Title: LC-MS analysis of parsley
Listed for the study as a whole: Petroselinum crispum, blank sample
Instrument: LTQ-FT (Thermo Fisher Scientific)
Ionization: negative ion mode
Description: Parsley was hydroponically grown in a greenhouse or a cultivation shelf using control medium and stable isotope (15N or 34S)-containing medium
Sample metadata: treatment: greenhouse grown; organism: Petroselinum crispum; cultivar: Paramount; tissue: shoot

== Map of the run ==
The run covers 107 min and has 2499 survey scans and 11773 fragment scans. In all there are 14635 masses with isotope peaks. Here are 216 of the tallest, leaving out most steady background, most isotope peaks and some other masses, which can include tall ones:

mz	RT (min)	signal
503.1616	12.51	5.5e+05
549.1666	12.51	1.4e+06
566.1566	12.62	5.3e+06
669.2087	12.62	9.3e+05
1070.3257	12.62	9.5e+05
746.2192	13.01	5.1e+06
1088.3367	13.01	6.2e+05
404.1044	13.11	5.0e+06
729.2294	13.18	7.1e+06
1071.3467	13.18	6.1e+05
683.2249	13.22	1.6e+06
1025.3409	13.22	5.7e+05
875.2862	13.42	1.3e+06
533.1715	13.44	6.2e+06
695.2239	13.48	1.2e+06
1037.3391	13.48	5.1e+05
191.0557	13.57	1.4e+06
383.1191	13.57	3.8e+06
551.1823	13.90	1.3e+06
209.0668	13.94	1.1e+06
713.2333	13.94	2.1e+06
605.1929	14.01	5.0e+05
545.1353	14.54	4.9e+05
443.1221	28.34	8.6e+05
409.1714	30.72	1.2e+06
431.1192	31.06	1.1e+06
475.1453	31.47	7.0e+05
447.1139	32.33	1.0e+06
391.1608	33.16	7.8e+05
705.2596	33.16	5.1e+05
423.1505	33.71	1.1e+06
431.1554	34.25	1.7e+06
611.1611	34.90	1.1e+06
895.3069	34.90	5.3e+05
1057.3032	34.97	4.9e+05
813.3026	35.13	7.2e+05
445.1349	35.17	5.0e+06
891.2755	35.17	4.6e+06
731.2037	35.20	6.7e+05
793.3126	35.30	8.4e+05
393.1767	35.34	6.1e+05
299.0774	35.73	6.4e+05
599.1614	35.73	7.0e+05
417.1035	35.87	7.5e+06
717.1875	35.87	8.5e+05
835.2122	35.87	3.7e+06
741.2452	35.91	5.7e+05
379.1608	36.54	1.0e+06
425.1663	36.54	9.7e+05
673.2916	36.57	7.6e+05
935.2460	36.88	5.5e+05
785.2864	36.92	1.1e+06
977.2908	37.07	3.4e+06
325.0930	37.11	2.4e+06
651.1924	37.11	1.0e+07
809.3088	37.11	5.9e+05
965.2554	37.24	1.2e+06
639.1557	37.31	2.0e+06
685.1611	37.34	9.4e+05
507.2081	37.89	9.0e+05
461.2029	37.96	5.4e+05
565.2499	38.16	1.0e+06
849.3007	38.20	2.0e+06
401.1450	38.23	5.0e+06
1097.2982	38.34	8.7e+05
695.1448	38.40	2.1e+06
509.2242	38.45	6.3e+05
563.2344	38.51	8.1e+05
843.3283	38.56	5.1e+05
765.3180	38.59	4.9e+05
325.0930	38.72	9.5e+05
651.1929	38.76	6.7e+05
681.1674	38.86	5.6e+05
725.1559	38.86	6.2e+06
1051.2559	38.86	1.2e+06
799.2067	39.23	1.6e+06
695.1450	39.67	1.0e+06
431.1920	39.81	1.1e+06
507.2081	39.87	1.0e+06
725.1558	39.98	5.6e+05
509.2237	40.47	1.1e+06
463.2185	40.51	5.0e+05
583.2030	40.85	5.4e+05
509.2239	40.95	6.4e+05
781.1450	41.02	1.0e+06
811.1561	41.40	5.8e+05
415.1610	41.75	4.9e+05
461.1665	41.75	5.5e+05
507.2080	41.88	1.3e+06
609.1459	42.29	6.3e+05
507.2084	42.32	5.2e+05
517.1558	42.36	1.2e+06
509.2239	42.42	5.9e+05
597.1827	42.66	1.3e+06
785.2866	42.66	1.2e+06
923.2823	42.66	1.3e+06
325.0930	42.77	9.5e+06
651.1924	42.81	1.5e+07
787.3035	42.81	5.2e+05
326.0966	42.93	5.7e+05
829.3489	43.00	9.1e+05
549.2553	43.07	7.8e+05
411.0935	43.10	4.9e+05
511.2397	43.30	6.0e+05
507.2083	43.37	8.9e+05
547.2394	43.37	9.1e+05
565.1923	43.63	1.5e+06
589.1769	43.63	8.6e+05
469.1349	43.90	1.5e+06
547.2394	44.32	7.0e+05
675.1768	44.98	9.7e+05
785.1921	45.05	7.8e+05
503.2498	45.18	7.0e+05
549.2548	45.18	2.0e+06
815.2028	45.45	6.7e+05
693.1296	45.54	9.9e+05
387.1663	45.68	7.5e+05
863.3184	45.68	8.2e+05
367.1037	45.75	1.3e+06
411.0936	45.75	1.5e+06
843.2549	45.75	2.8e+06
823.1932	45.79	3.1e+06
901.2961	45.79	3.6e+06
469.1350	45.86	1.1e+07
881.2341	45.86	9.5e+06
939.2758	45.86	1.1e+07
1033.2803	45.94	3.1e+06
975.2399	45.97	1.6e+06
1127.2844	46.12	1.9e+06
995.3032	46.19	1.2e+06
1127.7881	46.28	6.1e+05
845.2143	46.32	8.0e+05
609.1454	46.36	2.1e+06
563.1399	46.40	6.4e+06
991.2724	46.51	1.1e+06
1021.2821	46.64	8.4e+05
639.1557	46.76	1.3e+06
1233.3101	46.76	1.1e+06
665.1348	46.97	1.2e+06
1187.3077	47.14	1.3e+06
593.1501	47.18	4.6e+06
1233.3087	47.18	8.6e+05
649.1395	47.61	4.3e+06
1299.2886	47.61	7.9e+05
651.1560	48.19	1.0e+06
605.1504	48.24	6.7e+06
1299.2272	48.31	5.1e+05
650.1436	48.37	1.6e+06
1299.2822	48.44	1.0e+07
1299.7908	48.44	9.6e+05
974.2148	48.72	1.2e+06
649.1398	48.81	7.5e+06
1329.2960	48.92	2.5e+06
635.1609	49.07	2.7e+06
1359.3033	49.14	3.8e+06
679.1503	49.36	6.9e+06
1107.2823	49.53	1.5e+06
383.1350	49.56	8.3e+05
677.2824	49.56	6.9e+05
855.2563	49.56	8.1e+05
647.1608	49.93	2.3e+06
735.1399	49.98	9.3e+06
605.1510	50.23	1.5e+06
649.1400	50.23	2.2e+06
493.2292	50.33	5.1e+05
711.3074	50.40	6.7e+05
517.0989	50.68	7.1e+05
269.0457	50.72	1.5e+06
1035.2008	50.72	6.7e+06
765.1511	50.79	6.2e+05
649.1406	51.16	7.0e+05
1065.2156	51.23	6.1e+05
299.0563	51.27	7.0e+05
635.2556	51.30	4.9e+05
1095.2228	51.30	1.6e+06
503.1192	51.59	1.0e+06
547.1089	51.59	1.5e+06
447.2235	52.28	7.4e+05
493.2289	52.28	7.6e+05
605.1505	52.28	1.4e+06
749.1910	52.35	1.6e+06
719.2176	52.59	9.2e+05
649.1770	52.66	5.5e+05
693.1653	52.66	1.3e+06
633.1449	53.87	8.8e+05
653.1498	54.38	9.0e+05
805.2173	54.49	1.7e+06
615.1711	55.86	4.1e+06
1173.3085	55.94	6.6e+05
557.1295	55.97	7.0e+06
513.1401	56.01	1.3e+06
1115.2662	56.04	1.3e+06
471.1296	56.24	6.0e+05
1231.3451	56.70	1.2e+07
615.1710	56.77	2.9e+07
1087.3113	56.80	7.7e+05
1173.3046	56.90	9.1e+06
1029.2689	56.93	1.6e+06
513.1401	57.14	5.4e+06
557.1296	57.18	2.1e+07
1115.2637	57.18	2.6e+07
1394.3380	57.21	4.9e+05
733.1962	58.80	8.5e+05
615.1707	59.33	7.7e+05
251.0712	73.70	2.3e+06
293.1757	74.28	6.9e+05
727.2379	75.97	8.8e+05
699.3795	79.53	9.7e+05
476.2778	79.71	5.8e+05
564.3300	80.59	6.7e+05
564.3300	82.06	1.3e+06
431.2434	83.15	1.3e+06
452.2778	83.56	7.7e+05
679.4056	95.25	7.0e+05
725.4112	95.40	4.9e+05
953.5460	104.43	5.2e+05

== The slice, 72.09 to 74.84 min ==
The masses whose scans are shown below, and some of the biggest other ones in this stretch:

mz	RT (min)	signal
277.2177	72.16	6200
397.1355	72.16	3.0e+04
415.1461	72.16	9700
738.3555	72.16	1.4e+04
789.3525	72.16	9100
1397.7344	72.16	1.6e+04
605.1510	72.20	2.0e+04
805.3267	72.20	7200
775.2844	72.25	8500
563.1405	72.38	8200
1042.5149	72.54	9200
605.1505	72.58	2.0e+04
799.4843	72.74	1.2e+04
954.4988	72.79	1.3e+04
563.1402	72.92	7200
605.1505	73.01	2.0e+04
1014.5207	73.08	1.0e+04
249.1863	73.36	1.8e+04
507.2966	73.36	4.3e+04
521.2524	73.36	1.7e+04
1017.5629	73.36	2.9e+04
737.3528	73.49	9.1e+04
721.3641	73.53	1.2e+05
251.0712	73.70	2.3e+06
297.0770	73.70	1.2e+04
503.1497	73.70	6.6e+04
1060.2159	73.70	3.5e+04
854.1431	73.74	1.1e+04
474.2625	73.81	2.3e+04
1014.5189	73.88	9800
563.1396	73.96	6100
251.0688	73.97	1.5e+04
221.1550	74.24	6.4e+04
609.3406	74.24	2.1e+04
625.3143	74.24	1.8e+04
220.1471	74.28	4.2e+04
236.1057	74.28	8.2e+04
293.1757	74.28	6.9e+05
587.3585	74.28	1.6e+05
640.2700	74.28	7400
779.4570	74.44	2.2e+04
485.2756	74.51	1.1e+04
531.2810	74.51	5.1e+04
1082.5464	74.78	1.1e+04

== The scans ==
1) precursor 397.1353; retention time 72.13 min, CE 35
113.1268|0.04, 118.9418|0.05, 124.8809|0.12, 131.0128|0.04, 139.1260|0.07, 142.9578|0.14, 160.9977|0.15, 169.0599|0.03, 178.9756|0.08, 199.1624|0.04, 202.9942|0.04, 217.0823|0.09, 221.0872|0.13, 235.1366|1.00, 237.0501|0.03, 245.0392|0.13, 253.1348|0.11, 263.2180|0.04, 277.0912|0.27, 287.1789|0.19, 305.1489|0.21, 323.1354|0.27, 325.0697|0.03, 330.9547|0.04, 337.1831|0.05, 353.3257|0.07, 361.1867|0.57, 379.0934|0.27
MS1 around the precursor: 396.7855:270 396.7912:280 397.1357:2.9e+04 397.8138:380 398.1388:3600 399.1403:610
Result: Ion formula probably C15H25O12-. This scan alone may not settle the call. Much of the strong signal is not assigned to this ion.

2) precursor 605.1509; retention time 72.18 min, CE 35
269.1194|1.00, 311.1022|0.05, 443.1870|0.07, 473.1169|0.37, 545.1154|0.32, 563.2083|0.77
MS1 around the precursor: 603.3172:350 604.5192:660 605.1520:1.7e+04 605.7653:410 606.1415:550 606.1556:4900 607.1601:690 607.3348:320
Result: Ion formula probably C28H29O15-. This scan alone may not settle the call. Much of the strong signal is not assigned to this ion.

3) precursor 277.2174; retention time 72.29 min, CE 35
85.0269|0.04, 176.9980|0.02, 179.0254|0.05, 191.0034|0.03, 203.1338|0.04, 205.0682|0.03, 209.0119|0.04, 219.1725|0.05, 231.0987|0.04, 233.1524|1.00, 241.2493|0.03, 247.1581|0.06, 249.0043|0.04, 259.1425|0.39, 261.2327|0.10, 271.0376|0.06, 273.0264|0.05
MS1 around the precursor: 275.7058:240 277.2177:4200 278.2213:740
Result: Ion formula probably C18H29O2-.

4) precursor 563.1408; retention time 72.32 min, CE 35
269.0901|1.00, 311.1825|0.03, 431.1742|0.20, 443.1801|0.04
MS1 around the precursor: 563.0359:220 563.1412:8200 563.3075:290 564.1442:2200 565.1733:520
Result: Ion formula probably C26H27O14-. This scan alone may not settle the call.

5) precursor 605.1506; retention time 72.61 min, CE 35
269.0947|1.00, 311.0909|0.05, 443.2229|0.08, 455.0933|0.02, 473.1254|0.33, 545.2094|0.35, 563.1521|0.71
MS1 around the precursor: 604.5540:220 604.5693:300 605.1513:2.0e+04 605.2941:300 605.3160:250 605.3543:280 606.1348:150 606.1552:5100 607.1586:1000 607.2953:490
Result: Ion formula probably C28H29O15-. This scan alone may not settle the call.

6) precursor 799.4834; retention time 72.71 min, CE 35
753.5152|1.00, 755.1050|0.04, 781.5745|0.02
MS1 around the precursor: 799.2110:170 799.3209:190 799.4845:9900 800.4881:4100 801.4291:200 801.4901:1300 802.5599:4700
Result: Ion formula probably C42H71O14-. This scan alone may not settle the call. Much of the strong signal is not assigned to this ion.

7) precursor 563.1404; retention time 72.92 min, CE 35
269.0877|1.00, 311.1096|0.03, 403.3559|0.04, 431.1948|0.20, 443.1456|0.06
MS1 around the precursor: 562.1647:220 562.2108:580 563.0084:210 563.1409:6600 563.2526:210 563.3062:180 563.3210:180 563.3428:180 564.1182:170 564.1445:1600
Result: Ion formula probably C26H27O14-. This scan alone may not settle the call. (p = 0.90).
Chance of each structure for C26H28O14 [M-H]-:
  Apiin, O=c1cc(-c2ccc(O)cc2)oc2cc(OC3OC(CO)C(O)C(O)C3OC3OCC(O)(CO)C3O)cc(O)c12 (0.16)
  Schaftoside, O=c1cc(-c2ccc(O)cc2)oc2c(C3OCC(O)C(O)C3O)c(O)c(C3OC(CO)C(O)C(O)C3O)c(O)c12 (0.03)
  not listed (0.81)
Annotated peaks:
  269.0877 C9H17O9-

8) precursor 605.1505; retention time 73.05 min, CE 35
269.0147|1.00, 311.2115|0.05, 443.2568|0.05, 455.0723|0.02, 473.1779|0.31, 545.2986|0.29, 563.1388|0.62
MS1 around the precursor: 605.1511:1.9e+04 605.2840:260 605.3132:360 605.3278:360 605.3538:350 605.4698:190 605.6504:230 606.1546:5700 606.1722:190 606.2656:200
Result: Ranked ion formulas (unconfirmed): C22H30N4O14P-, score 0.09. Precursor loses C2H2O to 563.1388.

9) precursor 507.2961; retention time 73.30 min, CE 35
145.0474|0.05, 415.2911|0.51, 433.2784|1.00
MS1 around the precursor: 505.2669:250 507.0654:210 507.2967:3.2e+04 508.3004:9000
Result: Ion formula probably C28H43O8-. This scan alone may not settle the call.

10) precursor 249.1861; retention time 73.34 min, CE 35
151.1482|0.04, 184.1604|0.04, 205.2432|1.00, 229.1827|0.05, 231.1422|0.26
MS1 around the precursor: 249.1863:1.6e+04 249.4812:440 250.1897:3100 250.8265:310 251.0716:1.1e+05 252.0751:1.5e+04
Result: Ion formula probably C16H25O2-. This scan alone may not settle the call. Much of the strong signal is not assigned to this ion.

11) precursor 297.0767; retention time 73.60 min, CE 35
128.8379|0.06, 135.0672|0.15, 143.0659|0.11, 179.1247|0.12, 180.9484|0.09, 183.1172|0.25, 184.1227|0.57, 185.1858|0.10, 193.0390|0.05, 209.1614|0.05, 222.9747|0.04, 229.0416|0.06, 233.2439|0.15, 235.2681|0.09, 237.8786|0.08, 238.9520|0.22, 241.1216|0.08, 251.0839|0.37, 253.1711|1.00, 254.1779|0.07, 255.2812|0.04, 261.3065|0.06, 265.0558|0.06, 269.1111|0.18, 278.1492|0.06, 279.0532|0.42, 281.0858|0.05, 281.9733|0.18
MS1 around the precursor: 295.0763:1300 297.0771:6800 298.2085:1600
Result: Ion formula probably C17H13O5-. This scan alone may not settle the call. Much of the strong signal is not assigned to this ion.

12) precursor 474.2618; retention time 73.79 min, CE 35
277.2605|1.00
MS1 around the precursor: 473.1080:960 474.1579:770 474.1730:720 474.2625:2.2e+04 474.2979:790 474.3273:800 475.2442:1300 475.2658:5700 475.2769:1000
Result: Ion formula probably C23H41NO7P-. This scan alone may not settle the call.

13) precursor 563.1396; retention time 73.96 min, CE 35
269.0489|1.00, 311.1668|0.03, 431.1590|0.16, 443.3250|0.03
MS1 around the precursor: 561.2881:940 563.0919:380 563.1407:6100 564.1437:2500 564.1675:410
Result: Ion formula probably C26H27O14-. This scan alone may not settle the call.

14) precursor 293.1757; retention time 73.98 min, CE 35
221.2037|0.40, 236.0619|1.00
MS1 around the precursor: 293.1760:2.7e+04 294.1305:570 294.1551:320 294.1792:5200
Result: Ion formula probably C17H25O4-. Much of the strong signal is not assigned to this ion.

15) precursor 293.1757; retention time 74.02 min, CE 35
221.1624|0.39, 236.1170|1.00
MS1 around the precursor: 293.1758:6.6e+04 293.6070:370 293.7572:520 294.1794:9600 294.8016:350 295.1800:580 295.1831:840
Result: Ion formula probably C17H25O4-. This scan alone may not settle the call. Much of the strong signal is not assigned to this ion.

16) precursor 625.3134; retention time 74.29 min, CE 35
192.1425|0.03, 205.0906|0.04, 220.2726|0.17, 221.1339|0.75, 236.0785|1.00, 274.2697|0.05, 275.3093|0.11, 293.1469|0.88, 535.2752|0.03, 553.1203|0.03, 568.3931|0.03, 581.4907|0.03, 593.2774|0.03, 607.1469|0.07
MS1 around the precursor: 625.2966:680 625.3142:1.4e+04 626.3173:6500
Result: Ranked ion formulas (unconfirmed): C34H45N2O9-, score 0.16.

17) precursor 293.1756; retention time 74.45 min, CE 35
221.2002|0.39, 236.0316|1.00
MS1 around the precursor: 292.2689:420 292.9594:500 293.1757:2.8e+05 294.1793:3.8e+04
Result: Ion formula probably C17H25O4-. Much of the strong signal is not assigned to this ion.

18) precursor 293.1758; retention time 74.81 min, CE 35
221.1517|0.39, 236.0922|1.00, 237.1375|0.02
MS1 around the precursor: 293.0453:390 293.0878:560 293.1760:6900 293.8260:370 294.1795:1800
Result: Ion formula probably C17H25O4-. Much of the strong signal is not assigned to this ion.

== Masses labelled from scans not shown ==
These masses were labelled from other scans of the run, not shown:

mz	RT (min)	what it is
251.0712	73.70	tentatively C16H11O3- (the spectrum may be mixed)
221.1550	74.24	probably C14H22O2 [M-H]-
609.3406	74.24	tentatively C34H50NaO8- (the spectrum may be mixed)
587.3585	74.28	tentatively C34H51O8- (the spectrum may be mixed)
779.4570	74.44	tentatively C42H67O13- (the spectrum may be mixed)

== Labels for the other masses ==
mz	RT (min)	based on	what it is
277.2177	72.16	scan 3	tentatively C18H29O2-
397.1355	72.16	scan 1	tentatively C15H25O12- (the spectrum may be mixed)
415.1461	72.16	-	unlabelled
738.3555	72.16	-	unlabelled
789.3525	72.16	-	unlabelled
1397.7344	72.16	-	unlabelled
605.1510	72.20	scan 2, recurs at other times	tentatively C28H29O15- (the spectrum may be mixed) (perhaps background, or a peak's tail)
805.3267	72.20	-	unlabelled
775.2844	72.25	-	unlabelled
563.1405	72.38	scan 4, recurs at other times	tentatively C26H27O14- (perhaps background, or a peak's tail)
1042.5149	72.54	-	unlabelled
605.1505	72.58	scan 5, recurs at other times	tentatively C28H29O15- (perhaps background, or a peak's tail)
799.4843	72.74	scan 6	tentatively C42H71O14- (the spectrum may be mixed)
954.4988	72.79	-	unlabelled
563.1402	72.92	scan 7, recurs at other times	tentatively C26H27O14- (perhaps background, or a peak's tail)
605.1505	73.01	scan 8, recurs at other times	unlabelled (perhaps background, or a peak's tail)
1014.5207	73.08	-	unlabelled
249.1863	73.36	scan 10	tentatively C16H25O2- (the spectrum may be mixed)
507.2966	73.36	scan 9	tentatively C28H43O8-
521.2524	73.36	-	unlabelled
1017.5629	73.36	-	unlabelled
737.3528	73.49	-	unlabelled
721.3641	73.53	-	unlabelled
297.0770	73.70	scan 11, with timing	probably [M+HCOO]- of the molecule that gives 251.0712 (tentatively C16H12O3)
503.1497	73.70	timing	probably [2M-H]- of the molecule that gives 251.0712 (tentatively C16H12O3)
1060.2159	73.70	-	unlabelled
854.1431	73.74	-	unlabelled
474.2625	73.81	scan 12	tentatively C23H41NO7P-
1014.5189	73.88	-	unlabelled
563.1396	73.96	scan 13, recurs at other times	tentatively C26H27O14- (perhaps background, or a peak's tail)
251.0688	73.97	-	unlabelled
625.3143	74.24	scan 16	unlabelled
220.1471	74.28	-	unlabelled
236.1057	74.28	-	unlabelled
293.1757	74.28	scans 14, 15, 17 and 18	tentatively C17H25O4- (the spectrum may be mixed)
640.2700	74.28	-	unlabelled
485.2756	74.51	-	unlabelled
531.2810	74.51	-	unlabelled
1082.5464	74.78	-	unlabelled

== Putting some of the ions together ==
- At 73.70 min, 3 masses probably come from one molecule, C16H12O3: 251.0712 [M-H]-, 297.0770 [M+HCOO]- and 503.1497 [2M-H]-.